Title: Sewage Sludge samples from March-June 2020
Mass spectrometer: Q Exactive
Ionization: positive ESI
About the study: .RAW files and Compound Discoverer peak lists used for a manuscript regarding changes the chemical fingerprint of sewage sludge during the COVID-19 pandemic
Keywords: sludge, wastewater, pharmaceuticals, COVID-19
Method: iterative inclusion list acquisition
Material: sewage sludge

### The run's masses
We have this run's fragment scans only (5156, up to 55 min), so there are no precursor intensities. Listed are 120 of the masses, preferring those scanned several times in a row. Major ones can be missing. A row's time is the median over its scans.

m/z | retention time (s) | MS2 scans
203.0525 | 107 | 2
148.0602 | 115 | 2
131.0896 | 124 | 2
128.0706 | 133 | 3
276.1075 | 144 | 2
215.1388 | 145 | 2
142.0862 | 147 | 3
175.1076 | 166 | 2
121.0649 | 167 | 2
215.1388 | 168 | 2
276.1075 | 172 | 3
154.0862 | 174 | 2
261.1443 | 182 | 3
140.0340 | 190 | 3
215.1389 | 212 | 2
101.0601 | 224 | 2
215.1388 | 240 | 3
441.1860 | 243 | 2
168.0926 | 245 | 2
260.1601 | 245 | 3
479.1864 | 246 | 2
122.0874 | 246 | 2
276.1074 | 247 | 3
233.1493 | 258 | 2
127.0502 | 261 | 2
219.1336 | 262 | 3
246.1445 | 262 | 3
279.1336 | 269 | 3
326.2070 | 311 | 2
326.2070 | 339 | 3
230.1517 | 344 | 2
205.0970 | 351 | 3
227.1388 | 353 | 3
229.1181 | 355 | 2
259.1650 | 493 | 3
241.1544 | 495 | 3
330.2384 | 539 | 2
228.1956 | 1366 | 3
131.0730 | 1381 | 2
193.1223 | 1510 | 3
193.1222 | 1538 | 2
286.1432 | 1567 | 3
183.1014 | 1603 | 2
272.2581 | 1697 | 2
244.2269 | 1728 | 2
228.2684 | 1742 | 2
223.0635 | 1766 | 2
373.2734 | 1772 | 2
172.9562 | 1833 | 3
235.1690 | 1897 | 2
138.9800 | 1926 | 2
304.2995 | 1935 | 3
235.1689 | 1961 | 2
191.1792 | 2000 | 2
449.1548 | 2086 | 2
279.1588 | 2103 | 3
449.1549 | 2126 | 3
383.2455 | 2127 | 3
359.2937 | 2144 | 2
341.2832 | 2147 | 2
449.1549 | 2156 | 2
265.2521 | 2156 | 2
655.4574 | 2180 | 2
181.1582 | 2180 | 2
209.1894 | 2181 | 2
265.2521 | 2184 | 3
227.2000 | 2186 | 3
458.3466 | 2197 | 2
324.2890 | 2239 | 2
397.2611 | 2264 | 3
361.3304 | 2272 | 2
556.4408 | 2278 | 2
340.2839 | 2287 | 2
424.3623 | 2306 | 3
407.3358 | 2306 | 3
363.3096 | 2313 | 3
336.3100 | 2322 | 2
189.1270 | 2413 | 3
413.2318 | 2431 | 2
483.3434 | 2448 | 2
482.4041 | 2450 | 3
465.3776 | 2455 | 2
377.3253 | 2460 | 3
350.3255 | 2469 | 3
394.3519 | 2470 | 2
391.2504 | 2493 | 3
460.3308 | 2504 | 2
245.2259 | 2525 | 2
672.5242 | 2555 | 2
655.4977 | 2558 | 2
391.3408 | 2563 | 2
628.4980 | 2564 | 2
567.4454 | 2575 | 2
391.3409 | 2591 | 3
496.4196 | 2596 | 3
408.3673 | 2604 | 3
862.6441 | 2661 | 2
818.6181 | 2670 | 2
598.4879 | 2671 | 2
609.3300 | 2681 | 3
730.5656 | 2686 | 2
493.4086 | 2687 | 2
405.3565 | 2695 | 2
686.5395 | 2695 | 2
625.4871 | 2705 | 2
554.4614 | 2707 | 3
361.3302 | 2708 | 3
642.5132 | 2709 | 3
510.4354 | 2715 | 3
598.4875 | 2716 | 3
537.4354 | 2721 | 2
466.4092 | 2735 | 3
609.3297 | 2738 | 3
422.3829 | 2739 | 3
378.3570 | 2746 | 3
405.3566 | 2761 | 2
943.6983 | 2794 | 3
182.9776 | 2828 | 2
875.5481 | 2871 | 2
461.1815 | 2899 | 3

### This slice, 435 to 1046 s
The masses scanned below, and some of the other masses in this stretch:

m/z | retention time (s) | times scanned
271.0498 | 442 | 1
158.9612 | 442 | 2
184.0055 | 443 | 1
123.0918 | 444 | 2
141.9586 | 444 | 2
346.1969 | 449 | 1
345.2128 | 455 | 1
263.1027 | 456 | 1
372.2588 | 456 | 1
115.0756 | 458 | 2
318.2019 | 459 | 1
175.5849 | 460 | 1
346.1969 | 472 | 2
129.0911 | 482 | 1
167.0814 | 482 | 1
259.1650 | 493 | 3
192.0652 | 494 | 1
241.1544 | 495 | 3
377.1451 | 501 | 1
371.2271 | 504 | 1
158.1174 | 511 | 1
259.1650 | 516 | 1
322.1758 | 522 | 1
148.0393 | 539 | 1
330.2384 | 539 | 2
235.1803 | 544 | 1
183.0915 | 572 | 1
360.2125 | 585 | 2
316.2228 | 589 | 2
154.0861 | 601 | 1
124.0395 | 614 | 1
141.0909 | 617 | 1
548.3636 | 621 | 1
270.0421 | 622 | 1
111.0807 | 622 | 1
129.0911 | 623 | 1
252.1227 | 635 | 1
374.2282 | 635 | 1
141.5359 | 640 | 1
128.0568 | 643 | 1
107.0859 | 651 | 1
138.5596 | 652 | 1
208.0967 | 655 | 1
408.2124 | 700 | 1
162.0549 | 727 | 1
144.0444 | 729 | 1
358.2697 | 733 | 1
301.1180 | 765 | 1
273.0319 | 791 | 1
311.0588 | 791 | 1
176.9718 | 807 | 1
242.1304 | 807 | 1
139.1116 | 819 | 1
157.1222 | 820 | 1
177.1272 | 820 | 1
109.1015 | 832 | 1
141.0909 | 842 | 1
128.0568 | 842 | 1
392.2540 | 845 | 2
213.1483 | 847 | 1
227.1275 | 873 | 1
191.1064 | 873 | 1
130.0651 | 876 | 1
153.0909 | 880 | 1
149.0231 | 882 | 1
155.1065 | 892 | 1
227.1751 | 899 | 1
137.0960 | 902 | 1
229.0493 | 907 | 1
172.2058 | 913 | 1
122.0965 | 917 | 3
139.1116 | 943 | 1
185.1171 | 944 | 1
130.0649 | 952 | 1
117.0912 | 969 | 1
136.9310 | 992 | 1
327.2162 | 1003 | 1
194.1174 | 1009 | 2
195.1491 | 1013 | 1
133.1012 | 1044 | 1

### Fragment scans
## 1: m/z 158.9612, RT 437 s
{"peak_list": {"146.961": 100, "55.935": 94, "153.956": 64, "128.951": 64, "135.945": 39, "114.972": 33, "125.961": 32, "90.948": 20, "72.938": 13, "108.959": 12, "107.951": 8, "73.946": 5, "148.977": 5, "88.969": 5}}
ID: Reads as inorganic or metal-containing ion. Confidence 0.80.

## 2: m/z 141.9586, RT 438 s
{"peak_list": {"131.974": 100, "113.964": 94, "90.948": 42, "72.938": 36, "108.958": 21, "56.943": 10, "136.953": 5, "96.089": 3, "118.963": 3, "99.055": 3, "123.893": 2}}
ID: Reads as inorganic or metal-containing ion. Confidence 0.80.

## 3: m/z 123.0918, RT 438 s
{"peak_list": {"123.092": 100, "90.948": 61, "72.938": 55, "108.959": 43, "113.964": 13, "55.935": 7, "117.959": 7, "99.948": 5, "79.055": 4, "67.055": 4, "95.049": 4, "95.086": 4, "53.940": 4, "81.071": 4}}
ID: Best ion formula, uncertain: C7H11N2+. This spectrum alone may not be enough to confirm it. Some main peaks are unassigned, so the spectrum may be mixed.

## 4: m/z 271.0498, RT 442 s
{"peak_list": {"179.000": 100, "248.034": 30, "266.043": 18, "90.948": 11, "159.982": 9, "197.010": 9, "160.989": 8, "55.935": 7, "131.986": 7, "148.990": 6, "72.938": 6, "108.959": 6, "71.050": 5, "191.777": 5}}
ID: Reads as iron adduct ion (FeC10H17NO4+). Confidence 0.86.

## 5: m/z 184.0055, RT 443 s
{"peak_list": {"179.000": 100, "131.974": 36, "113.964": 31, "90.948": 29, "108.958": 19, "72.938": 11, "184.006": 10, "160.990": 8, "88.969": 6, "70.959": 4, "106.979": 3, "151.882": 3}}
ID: Reads as inorganic or metal-containing ion. Confidence 0.80.

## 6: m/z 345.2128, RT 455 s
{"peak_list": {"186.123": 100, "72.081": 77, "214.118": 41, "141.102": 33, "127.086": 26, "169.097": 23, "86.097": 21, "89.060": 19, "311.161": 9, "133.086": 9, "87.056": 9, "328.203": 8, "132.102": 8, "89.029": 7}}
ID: C15H29N4O5+; most likely C15H28N4O5 as [M+H]+. No structure assigned. Confidence 0.96.
Peaks: 72.081 C4H10N+; 86.097 C5H12N+; 87.056 C3H7N2O+; 89.060 C4H9O2+; 127.086 C6H11N2O+; 132.102 C6H14NO2+; 133.086 C6H13O3+; 141.102 C7H13N2O+; 169.097 C8H13N2O2+ (loss of C7H16N2O3); 186.123 C8H16N3O2+ (loss of C7H13NO3)
Possible structures for C15H28N4O5 [M+H]+ (probability): Asn-Val-Ile, CCC(C)C(NC(=O)C(NC(=O)C(N)CC(N)=O)C(C)C)C(=O)O (11%); Asn-Val-Leu, CC(C)CC(NC(=O)C(NC(=O)C(N)CC(N)=O)C(C)C)C(=O)O (5%); not listed (84%)

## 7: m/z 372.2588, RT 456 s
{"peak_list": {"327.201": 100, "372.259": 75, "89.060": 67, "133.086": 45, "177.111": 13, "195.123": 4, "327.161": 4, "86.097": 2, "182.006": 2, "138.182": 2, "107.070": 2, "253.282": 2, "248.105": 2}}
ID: C16H38NO8+; most likely C16H34O8 as [M+NH4]+. No structure assigned.

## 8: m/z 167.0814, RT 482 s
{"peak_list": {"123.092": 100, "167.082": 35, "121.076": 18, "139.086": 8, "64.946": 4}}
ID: C8H11N2O2+; most likely C8H10N2O2 as [M+H]+. No structure assigned. Confidence 0.97. Likely class: Diazines.
Peaks: 121.076 C7H9N2+ (loss of CH2O2); 123.092 C7H11N2+ (loss of CO2); 139.086 C7H11N2O+ (loss of CO); 167.082 C8H11N2O2+ (precursor)

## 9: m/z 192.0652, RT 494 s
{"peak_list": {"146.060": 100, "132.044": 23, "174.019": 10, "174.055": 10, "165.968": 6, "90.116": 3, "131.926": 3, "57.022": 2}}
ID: C10H10NO3+; most likely C10H9NO3 as [M+H]+. No structure assigned. Confidence 0.99.
Peaks: 132.044 C8H6NO+ (loss of C2H4O2); 146.060 C9H8NO+ (loss of CH2O2); 174.055 C10H8NO2+ (loss of H2O)
Possible structures for C10H9NO3 [M+H]+ (probability): (2-oxo-2,3-dihydro-1H-indol-3-yl)acetic acid, O=C(O)CC1C(O)=Nc2ccccc21 (26%); 5-hydroxyindole-3-acetic acid, O=C(O)Cc1c[nH]c2ccc(O)cc12 (4%); not listed (70%)

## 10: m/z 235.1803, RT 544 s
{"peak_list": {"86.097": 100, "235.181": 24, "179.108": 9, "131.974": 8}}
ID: C14H23N2O+; most likely C14H22N2O as [M+H]+. No structure assigned. Confidence 0.92.
Peaks: 86.097 C5H12N+ (loss of C9H11NO); 235.181 C14H23N2O+ (precursor)

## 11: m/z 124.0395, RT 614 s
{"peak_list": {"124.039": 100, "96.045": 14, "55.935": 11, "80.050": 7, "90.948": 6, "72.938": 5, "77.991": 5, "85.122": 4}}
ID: [M+H]+ of C6H5NO2; best candidate, uncertain: nicotinic acid, O=C(O)c1cccnc1.

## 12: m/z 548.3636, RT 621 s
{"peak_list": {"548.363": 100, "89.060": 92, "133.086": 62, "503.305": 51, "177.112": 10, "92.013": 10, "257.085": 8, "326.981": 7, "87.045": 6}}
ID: C24H54NO12+; most likely C24H50O12 as [M+NH4]+. No structure assigned. Confidence 0.77. Likely class: Organooxygen compounds.
Peaks: 87.045 C4H7O2+; 89.060 C4H9O2+; 133.086 C6H13O3+; 177.112 C8H17O4+; 548.363 C24H54NO12+ (precursor)
Possible structures for C24H50O12 [M+NH4]+ (probability): CCOCCOCCOCCOCCOCCOCCOCCOCCOCCOCCOCCO (in silico) (17%); not listed (83%)

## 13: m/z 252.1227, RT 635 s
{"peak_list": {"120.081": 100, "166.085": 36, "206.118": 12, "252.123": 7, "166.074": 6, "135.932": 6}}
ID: C13H18NO4+; most likely C13H17NO4 as [M+H]+. No structure assigned. Confidence 0.98. Likely class: Carboxylic acids and derivatives.
Peaks: 120.081 C8H10N+ (loss of C5H8O4); 206.118 C12H16NO2+ (loss of CH2O2); 252.123 C13H18NO4+ (precursor)

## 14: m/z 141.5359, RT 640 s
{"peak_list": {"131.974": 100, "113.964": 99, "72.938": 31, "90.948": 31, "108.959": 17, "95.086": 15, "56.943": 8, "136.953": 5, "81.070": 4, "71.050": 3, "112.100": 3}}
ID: Reads as inorganic or metal-containing ion. Confidence 0.65.

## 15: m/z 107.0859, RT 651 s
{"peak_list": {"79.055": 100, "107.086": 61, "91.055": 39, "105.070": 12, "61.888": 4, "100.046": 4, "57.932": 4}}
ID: Mass differences fit C2H4 to 79.055. Small ions: 105.070 C8H9+, 91.055 C7H7+, 79.055 C6H7+. Possible markers: 91.055 (benzyl or tropylium). No confident formula. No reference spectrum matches.

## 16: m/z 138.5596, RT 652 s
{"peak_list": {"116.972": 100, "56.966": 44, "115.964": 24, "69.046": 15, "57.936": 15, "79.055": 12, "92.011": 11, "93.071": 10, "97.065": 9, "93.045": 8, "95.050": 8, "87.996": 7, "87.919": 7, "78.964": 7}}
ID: No confident formula. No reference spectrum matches.

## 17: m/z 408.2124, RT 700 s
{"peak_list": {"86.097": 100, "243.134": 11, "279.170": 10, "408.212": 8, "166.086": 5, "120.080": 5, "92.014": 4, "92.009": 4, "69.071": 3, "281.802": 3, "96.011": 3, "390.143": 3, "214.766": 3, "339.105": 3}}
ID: C20H30N3O6+; most likely C20H29N3O6 as [M+H]+. No structure assigned. Confidence 0.98. Likely class: Carboxylic acids and derivatives.
Peaks: 86.097 C5H12N+; 120.080 C8H10N+; 166.086 C9H12NO2+; 243.134 C11H19N2O4+ (loss of C9H11NO2); 408.212 C20H30N3O6+ (precursor)
Possible structures for C20H29N3O6 [M+H]+ (probability): CC(C)CC(NC(=O)CCC(N)C(=O)O)C(=O)NC(Cc1ccccc1)C(=O)O (in silico) (20%); CCC(C)C(NC(=O)CCC(N)C(=O)O)C(=O)NC(Cc1ccccc1)C(=O)O (12%); not listed (68%)

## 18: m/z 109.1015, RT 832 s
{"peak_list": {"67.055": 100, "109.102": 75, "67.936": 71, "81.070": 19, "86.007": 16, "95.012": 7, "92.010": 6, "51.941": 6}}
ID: C8H13+; most likely C8H14O as [M+H-H2O]+. No structure assigned. A better scan would help confirm this. Confidence 0.76.
Peaks: 67.055 C5H7+ (loss of C3H6); 81.070 C6H9+ (loss of C2H4); 109.102 C8H13+ (precursor)

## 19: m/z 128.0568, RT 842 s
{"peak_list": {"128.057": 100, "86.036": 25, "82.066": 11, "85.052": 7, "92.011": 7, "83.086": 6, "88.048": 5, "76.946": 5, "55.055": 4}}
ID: C3H6N5O+; most likely C3H5N5O as [M+H]+. No structure assigned. Confidence 0.94. Likely class: Triazines.
Possible structures for C3H5N5O [M+H]+ (probability): Ammeline, Nc1nc(N)nc(O)n1 (41%); not listed (59%)

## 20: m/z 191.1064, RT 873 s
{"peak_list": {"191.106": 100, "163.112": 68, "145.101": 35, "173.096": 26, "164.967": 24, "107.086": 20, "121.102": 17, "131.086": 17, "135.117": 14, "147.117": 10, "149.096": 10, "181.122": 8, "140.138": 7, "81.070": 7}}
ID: The ion is C12H15O2+. Confidence 1.00.
Peaks: 81.070 C6H9+ (loss of C6H6O2); 107.086 C8H11+ (loss of C4H4O2); 121.102 C9H13+ (loss of C3H2O2); 131.086 C10H11+ (loss of C2H4O2); 135.117 C10H15+ (loss of C2O2); 147.117 C11H15+ (loss of CO2); 149.096 C10H13O+ (loss of C2H2O); 163.112 C11H15O+ (loss of CO); 173.096 C12H13O+ (loss of H2O); 191.106 C12H15O2+ (precursor)

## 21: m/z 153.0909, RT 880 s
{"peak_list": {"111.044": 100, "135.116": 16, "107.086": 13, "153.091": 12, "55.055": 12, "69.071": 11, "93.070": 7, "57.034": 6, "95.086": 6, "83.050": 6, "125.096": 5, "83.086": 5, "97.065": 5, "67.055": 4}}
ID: The ion is C9H13O2+. Confidence 1.00.
Peaks: 55.055 C4H7+ (loss of C5H6O2); 57.034 C3H5O+ (loss of C6H8O); 67.055 C5H7+ (loss of C4H6O2); 69.071 C5H9+ (loss of C4H4O2); 83.050 C5H7O+ (loss of C4H6O); 83.086 C6H11+ (loss of C3H2O2); 93.070 C7H9+ (loss of C2H4O2); 95.086 C7H11+ (loss of C2H2O2); 97.065 C6H9O+ (loss of C3H4O); 107.086 C8H11+ (loss of CH2O2); 111.044 C6H7O2+ (loss of C3H6); 125.096 C8H13O+ (loss of CO); 153.091 C9H13O2+ (precursor)
Possible structures (probability): 2-Isopropyl-1,4-benzenediol, CC(C)c1cc(O)ccc1O as [M+H]+ (7%); 4-hydroxybut-2-enyl 3-methylbut-2-enoate, CC(C)=CC(=O)OCC=CCO as [M+H-H2O]+ (3%); not listed (90%)

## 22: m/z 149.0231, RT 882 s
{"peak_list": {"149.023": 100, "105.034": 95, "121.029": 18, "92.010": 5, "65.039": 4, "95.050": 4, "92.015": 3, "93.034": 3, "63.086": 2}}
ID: The ion is C8H5O3+. Confidence 1.00.
Peaks: 65.039 C5H5+ (loss of C3O3); 105.034 C7H5O+ (loss of CO2); 121.029 C7H5O2+ (loss of CO); 149.023 C8H5O3+ (precursor)

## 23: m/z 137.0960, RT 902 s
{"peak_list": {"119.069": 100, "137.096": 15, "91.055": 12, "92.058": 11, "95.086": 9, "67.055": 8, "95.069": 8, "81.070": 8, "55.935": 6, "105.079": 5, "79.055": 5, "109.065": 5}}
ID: The ion is C9H13O+. A better scan would help confirm this.

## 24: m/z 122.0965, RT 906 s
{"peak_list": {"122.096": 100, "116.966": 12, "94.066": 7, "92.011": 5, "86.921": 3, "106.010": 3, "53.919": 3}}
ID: Best ion formula, uncertain: C8H12N+. A better scan would help confirm this.

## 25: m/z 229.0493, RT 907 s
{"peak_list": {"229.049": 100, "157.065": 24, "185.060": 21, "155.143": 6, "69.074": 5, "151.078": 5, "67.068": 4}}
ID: The ion is C13H9O4+. Confidence 1.00.
Peaks: 157.065 C11H9O+ (loss of C2O3); 185.060 C12H9O2+ (loss of CO2); 229.049 C13H9O4+ (precursor)
Possible structures for C13H8O4 [M+H]+ (probability): Urolithin, O=c1oc2cc(O)ccc2c2ccc(O)cc12 (11%); not listed (89%)

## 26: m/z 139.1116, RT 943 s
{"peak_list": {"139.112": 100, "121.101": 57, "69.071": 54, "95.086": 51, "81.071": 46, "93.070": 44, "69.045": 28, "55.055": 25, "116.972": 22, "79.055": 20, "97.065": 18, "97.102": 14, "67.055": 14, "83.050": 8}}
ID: The ion is C9H15O+. Confidence 1.00.
Peaks: 55.055 C4H7+ (loss of C5H8O); 67.055 C5H7+ (loss of C4H8O); 69.071 C5H9+ (loss of C4H6O); 79.055 C6H7+ (loss of C3H8O); 81.071 C6H9+ (loss of C3H6O); 83.050 C5H7O+ (loss of C4H8); 93.070 C7H9+ (loss of C2H6O); 95.086 C7H11+ (loss of C2H4O); 97.065 C6H9O+ (loss of C3H6); 97.102 C7H13+ (loss of C2H2O); 121.101 C9H13+ (loss of H2O); 139.112 C9H15O+ (precursor)

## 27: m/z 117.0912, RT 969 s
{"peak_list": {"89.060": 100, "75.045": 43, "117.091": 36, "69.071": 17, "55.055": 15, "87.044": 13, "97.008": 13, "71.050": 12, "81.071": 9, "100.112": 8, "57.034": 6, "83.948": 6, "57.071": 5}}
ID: C6H13O2+; most likely C6H12O2 as [M+H]+. No structure assigned. Confidence 0.99. Likely class: Fatty Acyls.
Peaks: 55.055 C4H7+ (loss of C2H6O2); 57.034 C3H5O+ (loss of C3H8O); 57.071 C4H9+ (loss of C2H4O2); 69.071 C5H9+ (loss of CH4O2); 71.050 C4H7O+ (loss of C2H6O); 75.045 C3H7O2+ (loss of C3H6); 81.071 C6H9+ (loss of 2 H2O); 87.044 C4H7O2+ (loss of C2H6); 89.060 C4H9O2+ (loss of C2H4); 117.091 C6H13O2+ (precursor)
Possible structures for C6H12O2 [M+H]+ (probability): hexanoate, CCCCCC(=O)O (57%); 4-Methylvaleric acid, CC(C)CCC(=O)O (10%); 2-Methylvaleric Acid, CCCC(C)C(=O)O (5%); CCC(C)CC(=O)O (4%); not listed (24%)

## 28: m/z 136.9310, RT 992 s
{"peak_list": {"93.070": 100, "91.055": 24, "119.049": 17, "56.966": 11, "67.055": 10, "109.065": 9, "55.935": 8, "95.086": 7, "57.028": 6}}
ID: Mass differences fit HPO3 to 56.966. No confident formula. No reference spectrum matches.

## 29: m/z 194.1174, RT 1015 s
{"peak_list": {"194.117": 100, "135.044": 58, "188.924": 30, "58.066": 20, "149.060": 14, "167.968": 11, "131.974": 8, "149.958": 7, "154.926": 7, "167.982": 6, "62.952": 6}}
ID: The ion is C11H16NO2+. Confidence 0.99.
Peaks: 58.066 C3H8N+ (loss of C8H8O2); 135.044 C8H7O2+ (loss of C3H9N); 149.060 C9H9O2+ (loss of C2H7N); 194.117 C11H16NO2+ (precursor)
Possible structures for C11H15NO2 [M+H]+ (probability): 3,4-Methylenedioxy-N-methylamphetamine (MDMA), CNC(C)Cc1ccc2c(c1)OCO2 (41%); 1,3-Benzodioxolylbutanamine, CCC(N)Cc1ccc2c(c1)OCO2 (7%); Lobivine, CN(C)CCc1ccc2c(c1)OCO2 (6%); 3,4-Methylenedioxyphentermine, CC(C)(N)Cc1ccc2c(c1)OCO2 (4%); not listed (42%)

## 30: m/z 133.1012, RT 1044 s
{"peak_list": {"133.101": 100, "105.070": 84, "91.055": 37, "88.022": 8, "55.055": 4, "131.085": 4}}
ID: The ion is C10H13+. Confidence 1.00.
Peaks: 55.055 C4H7+ (loss of C6H6); 91.055 C7H7+ (loss of C3H6); 105.070 C8H9+ (loss of C2H4); 133.101 C10H13+ (precursor)

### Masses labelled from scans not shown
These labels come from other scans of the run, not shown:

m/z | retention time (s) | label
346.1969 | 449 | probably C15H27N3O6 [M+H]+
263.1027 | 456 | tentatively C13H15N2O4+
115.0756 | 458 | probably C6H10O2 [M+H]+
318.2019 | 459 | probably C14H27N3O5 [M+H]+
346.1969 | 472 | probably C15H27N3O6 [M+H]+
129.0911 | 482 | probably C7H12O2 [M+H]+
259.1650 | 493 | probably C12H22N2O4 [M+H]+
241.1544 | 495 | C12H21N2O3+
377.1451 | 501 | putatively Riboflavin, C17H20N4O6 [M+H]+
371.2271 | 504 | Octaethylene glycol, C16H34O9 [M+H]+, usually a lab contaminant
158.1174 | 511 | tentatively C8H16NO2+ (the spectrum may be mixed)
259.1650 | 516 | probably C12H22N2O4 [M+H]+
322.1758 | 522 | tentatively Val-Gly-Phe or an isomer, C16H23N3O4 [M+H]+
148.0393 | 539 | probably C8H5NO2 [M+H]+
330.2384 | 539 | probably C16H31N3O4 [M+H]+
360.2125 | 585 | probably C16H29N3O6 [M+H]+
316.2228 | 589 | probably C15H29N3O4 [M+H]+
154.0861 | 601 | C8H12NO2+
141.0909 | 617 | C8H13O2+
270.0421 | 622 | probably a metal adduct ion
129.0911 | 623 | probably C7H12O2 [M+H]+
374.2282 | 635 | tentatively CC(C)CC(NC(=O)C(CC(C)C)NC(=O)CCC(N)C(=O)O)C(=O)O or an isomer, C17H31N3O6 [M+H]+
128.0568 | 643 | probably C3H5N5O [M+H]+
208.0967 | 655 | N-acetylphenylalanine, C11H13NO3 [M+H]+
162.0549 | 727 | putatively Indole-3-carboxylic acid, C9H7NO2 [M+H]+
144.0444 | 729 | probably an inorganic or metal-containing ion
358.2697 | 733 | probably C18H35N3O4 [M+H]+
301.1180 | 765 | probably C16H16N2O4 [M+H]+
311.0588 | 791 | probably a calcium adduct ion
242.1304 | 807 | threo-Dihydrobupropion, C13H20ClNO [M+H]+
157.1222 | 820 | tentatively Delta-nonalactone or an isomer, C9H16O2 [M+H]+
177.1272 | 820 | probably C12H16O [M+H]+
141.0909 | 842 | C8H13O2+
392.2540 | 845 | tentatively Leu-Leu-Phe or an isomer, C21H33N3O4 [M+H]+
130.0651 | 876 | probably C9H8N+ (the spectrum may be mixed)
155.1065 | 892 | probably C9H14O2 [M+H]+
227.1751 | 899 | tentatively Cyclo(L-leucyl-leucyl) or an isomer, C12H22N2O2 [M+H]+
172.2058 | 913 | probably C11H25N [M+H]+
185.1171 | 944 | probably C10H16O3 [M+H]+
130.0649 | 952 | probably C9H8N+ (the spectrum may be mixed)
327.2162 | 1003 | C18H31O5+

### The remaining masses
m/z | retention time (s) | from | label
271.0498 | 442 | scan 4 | probably an iron adduct ion
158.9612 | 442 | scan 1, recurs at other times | probably an inorganic or metal-containing ion (perhaps background, or a peak's tail)
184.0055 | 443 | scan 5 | probably an inorganic or metal-containing ion
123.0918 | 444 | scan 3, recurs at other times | tentatively C7H11N2+ (the spectrum may be mixed) (perhaps background, or a peak's tail)
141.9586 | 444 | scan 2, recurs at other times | probably an inorganic or metal-containing ion (perhaps background, or a peak's tail)
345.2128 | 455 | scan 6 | probably C15H28N4O5 [M+H]+
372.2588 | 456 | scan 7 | probably C16H34O8 [M+NH4]+
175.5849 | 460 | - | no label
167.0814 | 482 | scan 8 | probably C8H10N2O2 [M+H]+
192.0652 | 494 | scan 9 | probably C10H9NO3 [M+H]+
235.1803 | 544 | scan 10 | probably C14H22N2O [M+H]+
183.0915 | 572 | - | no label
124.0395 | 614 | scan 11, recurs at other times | tentatively nicotinic acid, C6H5NO2 [M+H]+ (perhaps background, or a peak's tail)
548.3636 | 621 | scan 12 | probably C24H50O12 [M+NH4]+
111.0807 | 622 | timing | probably [M+H-H2O]+ of the molecule that gives 129.0911 (C7H12O2)
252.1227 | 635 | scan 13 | probably C13H17NO4 [M+H]+
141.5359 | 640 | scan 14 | probably an inorganic or metal-containing ion
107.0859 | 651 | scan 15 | no label
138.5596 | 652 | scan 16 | no label
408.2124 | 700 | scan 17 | probably C20H29N3O6 [M+H]+
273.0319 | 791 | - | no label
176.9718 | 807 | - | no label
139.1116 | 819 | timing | probably [M+H-H2O]+ of the molecule that gives 157.1222 (tentatively Delta-nonalactone or an isomer)
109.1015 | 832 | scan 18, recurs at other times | probably C8H14O [M+H-H2O]+ (perhaps background, or a peak's tail)
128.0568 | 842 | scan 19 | probably C3H5N5O [M+H]+
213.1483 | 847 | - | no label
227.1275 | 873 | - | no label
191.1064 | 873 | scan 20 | C12H15O2+
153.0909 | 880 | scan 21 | C9H13O2+
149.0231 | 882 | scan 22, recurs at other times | C8H5O3+ (perhaps background, or a peak's tail)
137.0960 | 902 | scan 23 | probably C9H13O+
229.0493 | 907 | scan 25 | C13H9O4+
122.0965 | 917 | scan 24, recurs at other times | tentatively C8H12N+ (perhaps background, or a peak's tail)
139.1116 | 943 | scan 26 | C9H15O+
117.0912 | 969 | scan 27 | probably C6H12O2 [M+H]+
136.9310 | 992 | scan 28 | no label
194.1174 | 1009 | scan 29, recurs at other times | C11H16NO2+ (perhaps background, or a peak's tail)
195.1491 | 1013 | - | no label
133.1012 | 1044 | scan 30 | C10H13+

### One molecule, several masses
- At 623 s, 2 masses probably come from one molecule, C7H12O2: 129.0911 [M+H]+ and 111.0807 [M+H-H2O]+.
- At 820 s, 2 masses probably come from one molecule, tentatively Delta-nonalactone or an isomer (C9H16O2): 157.1222 [M+H]+ and 139.1116 [M+H-H2O]+.